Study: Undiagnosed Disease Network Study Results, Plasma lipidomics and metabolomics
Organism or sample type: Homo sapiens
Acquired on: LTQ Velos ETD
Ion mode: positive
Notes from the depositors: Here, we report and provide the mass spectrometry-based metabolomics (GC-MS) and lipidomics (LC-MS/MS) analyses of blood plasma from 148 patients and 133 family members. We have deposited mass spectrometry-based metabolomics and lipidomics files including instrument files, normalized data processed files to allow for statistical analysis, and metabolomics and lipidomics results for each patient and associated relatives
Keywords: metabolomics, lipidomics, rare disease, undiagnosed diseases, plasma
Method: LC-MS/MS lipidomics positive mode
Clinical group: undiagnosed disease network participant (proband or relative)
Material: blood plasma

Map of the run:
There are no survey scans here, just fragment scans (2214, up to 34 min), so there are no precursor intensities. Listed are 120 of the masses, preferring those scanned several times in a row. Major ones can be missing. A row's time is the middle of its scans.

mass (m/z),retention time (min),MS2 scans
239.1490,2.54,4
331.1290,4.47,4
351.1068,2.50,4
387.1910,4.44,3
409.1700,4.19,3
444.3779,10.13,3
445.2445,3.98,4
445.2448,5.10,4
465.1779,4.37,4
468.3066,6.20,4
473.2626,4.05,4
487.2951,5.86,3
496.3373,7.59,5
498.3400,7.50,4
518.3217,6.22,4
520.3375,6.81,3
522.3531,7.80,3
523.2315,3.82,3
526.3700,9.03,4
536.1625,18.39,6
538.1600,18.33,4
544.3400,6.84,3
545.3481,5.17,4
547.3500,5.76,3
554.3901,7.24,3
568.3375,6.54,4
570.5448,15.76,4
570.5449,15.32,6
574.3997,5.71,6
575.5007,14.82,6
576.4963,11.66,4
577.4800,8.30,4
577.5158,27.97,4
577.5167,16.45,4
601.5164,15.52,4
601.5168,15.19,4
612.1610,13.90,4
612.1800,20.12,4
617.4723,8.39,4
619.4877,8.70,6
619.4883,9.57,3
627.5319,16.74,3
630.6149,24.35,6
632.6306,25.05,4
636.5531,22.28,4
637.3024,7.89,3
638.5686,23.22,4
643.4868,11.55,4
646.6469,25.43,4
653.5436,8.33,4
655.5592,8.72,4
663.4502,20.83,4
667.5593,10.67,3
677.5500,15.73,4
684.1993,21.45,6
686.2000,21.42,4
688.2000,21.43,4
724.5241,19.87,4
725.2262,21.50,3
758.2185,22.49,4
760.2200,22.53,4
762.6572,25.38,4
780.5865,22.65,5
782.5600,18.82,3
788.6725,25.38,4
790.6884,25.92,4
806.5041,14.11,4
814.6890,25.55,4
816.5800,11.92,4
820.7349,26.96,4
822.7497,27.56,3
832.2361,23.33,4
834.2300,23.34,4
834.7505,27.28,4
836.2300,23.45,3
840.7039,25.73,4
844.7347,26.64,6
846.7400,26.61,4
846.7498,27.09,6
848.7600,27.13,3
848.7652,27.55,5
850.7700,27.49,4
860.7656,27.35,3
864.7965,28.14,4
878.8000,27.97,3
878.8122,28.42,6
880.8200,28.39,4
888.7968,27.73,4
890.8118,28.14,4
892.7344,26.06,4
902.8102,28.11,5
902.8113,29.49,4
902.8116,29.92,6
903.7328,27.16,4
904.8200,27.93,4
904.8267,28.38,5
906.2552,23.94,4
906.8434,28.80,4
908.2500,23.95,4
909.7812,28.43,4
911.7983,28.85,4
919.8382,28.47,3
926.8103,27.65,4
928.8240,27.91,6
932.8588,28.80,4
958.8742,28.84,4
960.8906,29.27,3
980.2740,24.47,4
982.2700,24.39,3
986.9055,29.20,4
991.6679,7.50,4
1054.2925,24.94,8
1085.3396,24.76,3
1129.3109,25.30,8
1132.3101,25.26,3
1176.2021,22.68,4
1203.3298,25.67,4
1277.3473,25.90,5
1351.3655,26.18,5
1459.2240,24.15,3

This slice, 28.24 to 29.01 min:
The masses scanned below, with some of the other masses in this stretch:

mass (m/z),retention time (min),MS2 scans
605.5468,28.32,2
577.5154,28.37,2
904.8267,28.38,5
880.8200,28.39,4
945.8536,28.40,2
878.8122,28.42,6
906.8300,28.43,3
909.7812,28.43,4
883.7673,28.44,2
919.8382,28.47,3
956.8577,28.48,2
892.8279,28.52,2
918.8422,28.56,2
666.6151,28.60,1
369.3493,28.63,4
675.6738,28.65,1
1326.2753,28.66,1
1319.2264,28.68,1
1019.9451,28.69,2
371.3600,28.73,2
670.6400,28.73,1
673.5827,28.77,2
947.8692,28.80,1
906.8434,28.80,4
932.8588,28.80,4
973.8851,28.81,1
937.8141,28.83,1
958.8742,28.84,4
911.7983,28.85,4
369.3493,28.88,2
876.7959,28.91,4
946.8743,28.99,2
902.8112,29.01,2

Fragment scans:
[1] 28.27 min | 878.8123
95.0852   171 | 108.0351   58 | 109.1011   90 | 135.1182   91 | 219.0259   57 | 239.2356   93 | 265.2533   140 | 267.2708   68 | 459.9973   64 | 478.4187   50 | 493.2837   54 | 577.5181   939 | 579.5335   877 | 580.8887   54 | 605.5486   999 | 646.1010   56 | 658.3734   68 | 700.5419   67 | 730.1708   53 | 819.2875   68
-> [M+NH4]+ of TG 52:1, C55H104O6 (rule-based lipid annotation).
Annotated peaks: 605.5486 C39H73O4+; 579.5335 C37H71O4+; 577.5181 C37H69O4+; 239.2356 C16H31O+; 109.1011 C8H13+; 95.0852 C7H11+

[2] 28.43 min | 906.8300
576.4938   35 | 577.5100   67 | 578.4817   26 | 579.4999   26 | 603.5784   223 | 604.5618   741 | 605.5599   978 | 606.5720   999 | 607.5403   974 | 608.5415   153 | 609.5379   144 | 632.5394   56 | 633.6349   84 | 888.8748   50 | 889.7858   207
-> Tentative composition C57H110NO6+. The selected precursor is its M+2 isotope peak.

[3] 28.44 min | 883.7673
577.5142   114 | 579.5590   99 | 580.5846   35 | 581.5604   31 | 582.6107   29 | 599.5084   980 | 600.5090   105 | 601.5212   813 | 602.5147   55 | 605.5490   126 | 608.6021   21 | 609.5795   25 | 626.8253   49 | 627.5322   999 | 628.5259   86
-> Comes out with scan 1, and together they fit one molecule, C55H104O6, as [M+NH4]+ there and [M+Na]+ here. That would make the ion C55H104NaO6+.

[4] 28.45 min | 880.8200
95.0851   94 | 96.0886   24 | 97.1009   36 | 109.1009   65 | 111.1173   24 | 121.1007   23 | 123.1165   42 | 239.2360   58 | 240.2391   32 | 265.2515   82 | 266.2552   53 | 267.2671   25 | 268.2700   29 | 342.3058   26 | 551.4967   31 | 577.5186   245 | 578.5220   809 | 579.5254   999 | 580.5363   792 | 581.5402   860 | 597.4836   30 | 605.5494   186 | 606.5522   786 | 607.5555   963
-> The ion is C55H108NO6+. The selected precursor is its M+2 isotope peak.

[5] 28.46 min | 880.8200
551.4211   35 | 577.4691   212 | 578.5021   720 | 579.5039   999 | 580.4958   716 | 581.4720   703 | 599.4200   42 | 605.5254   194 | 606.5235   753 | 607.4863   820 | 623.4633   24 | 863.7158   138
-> Tentative composition C55H108NO6+. The selected precursor is its M+2 isotope peak.

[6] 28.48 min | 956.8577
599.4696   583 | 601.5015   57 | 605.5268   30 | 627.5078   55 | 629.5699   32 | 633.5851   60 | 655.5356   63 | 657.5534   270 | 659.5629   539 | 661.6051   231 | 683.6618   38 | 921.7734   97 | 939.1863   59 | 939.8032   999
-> The ion is C61H114NO6+. Some main peaks are unassigned, so the spectrum may be mixed.

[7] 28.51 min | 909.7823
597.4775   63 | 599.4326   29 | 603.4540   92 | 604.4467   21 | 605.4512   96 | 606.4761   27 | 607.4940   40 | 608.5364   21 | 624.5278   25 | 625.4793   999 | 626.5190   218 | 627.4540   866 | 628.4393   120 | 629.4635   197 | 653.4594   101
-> The ion is C57H106NaO6+. This scan alone may not settle the call.

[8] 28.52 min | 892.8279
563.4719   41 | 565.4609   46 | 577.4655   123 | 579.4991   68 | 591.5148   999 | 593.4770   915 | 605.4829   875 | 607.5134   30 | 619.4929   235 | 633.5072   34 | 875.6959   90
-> Tentative composition C56H110NO6+. This scan alone may not settle the call. Some main peaks are unassigned, so the spectrum may be mixed.

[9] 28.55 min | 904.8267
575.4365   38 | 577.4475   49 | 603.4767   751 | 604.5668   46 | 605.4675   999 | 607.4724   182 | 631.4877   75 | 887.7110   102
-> Tentative composition C57H110NO6+. Some main peaks are unassigned, so the spectrum may be mixed.

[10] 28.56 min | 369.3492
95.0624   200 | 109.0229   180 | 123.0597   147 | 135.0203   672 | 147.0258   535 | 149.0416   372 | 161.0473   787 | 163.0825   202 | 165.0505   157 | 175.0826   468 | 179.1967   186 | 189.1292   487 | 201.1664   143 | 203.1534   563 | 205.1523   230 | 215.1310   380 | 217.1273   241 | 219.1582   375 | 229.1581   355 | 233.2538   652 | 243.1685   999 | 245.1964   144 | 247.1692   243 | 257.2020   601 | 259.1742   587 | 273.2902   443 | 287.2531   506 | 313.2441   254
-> The ion is C27H45+. This scan alone may not settle the call. Some main peaks are unassigned, so the spectrum may be mixed.

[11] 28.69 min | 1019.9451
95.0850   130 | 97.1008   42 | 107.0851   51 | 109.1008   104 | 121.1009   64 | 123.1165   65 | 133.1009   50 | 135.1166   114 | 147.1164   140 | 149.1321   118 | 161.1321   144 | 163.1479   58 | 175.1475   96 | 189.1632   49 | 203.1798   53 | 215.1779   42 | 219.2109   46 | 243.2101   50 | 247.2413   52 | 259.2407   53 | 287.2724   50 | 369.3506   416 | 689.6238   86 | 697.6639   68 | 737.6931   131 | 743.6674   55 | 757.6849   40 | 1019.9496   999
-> Tentative composition C72H123O2+. This scan alone may not settle the call.
Ranked candidates for C72H122O2 [M+H]+: CC(C)CCCC(C)C1CCC2C3CC=C4CC(CCCCCCCCC=CCCCCCCCC(=O)OC5CCC6(C)C(=CCC7C6CCC6(C)C(C(C)CCCC(C)C)CCC76)C5)CCC4(C)C3CCC12C 25%; something else 75%
Annotated peaks: 1019.9496 precursor; 757.6849 C53H89O2+; 743.6674 C52H87O2+; 737.6931 C54H89+; 697.6639 C51H85+; 689.6238 C48H81O2+; 369.3506 C27H45+; 287.2724 C21H35+; 259.2407 C19H31+; 247.2413 C18H31+; 243.2101 C18H27+; 219.2109 C16H27+; 215.1779 C16H23+; 203.1798 C15H23+; 189.1632 C14H21+; 175.1475 C13H19+; 163.1479 C12H19+; 161.1321 C12H17+; 149.1321 C11H17+; 147.1164 C11H15+; 135.1166 C10H15+; 133.1009 C10H13+; 123.1165 C9H15+; 121.1009 C9H13+; 109.1008 C8H13+; 107.0851 C8H11+; 97.1008 C7H13+; 95.0850 C7H11+

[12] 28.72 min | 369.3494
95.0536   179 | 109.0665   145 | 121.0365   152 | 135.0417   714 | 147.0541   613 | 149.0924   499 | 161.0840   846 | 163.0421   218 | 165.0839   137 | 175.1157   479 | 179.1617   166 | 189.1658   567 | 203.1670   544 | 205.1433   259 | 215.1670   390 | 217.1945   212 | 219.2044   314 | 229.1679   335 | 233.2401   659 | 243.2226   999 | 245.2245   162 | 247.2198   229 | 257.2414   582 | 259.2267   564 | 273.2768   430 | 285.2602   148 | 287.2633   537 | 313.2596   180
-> Tentative composition C27H45+. This scan alone may not settle the call. Some main peaks are unassigned, so the spectrum may be mixed.

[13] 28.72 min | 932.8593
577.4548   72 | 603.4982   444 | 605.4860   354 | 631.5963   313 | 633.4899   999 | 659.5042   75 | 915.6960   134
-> Tentative composition C59H114NO6+. Some main peaks are unassigned, so the spectrum may be mixed.

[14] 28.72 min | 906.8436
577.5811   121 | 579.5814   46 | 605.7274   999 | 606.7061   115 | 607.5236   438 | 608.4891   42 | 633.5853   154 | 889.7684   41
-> Tentative composition C57H112NO6+.

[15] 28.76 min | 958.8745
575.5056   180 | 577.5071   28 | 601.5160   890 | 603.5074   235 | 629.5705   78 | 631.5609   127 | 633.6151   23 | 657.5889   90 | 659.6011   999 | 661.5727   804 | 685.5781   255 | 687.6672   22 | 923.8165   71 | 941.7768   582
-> Tentative composition C61H116NO6+. This scan alone may not settle the call.

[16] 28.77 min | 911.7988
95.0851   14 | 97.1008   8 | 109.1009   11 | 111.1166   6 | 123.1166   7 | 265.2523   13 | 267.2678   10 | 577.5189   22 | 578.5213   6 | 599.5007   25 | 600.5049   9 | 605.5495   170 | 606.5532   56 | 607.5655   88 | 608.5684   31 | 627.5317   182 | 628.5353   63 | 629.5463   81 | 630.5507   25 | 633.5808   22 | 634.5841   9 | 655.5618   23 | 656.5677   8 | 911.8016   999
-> C57H108NaO6+; most likely C57H108O6 as [M+Na]+. No structure assigned. Likely class: Glycerolipids.
Annotated peaks: 911.8016 precursor; 655.5618 C41H76NaO4+; 633.5808 C41H77O4+; 627.5317 C39H72NaO4+; 607.5655 C39H75O4+; 605.5495 C39H73O4+; 599.5007 C37H68NaO4+; 577.5189 C37H69O4+; 267.2678 C18H35O+; 265.2523 C18H33O+; 109.1009 C8H13+; 97.1008 C7H13+; 95.0851 C7H11+

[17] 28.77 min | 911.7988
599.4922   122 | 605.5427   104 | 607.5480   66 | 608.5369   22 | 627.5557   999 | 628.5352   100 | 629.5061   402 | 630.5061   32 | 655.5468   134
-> C57H108NaO6+; most likely C57H108O6 as [M+Na]+. No structure assigned. Likely class: Glycerolipids. This scan alone may not settle the call.
Annotated peaks: 627.5557 C38H75O6+

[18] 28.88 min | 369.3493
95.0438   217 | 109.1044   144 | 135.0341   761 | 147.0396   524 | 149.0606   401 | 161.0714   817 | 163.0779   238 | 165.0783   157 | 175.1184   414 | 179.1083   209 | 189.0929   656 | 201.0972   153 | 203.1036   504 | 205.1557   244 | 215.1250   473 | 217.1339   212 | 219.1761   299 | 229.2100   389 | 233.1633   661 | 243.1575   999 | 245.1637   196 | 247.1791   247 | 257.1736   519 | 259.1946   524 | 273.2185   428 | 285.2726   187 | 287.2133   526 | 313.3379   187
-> The ion is C27H45+. This scan alone may not settle the call. Some main peaks are unassigned, so the spectrum may be mixed.

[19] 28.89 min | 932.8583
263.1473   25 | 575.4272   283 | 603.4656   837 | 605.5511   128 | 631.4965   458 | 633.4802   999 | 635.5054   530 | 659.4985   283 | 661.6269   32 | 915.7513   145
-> Tentative composition C59H114NO6+. This scan alone may not settle the call. Some main peaks are unassigned, so the spectrum may be mixed.

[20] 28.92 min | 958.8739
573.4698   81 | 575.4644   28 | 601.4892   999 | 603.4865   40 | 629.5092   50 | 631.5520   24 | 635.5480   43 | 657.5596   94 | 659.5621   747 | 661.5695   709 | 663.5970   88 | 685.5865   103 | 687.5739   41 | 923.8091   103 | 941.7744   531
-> Tentative composition C61H116NO6+. Some main peaks are unassigned, so the spectrum may be mixed.

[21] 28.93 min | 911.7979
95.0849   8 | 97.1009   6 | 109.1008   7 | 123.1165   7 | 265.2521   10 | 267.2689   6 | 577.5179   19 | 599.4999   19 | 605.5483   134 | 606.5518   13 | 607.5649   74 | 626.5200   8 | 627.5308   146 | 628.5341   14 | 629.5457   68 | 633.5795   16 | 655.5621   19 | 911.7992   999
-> C57H108NaO6+; most likely C57H108O6 as [M+Na]+. No structure assigned.
Annotated peaks: 911.7992 precursor; 655.5621 C41H76NaO4+; 629.5457 C39H74NaO4+; 627.5308 C39H72NaO4+; 607.5649 C39H75O4+; 599.4999 C37H68NaO4+; 577.5179 C37H69O4+; 265.2521 C18H33O+; 123.1165 C9H15+; 109.1008 C8H13+; 97.1009 C7H13+; 95.0849 C7H11+

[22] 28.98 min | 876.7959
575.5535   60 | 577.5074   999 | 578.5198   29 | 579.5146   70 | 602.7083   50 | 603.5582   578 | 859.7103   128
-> Tentative composition C55H106NO6+.
Annotated peaks: 603.5582 C39H73NO3+•; 577.5074 C36H67NO4+•

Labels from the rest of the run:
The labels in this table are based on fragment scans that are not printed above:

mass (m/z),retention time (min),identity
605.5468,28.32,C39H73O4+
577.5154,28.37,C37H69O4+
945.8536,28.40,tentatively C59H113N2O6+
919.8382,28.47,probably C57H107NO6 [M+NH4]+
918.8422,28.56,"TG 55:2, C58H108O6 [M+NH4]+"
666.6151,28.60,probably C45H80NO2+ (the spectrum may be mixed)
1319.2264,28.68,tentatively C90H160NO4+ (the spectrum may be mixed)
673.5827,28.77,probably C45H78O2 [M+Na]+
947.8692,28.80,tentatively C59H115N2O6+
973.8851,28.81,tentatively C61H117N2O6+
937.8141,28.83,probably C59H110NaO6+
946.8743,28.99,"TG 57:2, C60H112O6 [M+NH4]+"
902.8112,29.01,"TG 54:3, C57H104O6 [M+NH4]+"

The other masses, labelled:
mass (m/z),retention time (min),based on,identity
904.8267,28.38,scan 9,tentatively C57H110NO6+ (the spectrum may be mixed)
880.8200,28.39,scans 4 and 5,perhaps an isotope peak of C55H108NO6+
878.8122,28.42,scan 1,"TG 52:1, C55H104O6 [M+NH4]+"
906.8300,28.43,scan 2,perhaps an isotope peak of C57H110NO6+
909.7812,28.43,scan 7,probably C57H106NaO6+
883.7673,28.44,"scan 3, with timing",probably [M+Na]+ of the molecule that gives 878.8122 (TG 52:1)
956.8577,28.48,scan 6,probably C61H114NO6+ (the spectrum may be mixed)
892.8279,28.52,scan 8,tentatively C56H110NO6+ (the spectrum may be mixed)
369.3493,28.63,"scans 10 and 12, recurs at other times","probably C27H45+ (the spectrum may be mixed) (perhaps background, or a peak's tail)"
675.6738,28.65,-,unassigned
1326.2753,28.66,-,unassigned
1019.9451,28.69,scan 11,tentatively C72H123O2+
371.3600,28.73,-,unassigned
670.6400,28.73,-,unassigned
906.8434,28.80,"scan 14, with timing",probably [M+NH4]+ of the molecule that gives 911.7983 (C57H108O6)
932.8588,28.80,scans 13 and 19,tentatively C59H114NO6+ (the spectrum may be mixed)
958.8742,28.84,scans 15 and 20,tentatively C61H116NO6+
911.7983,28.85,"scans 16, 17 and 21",probably C57H108O6 [M+Na]+
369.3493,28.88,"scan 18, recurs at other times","probably C27H45+ (the spectrum may be mixed) (perhaps background, or a peak's tail)"
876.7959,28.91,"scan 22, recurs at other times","tentatively C55H106NO6+ (perhaps background, or a peak's tail)"

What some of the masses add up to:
- At 28.42 min, 2 masses probably come from one molecule, TG 52:1 (C55H104O6): 878.8122 [M+NH4]+ and 883.7673 [M+Na]+.
- At 28.85 min, 2 masses probably come from one molecule, C57H108O6: 911.7983 [M+Na]+ and 906.8434 [M+NH4]+.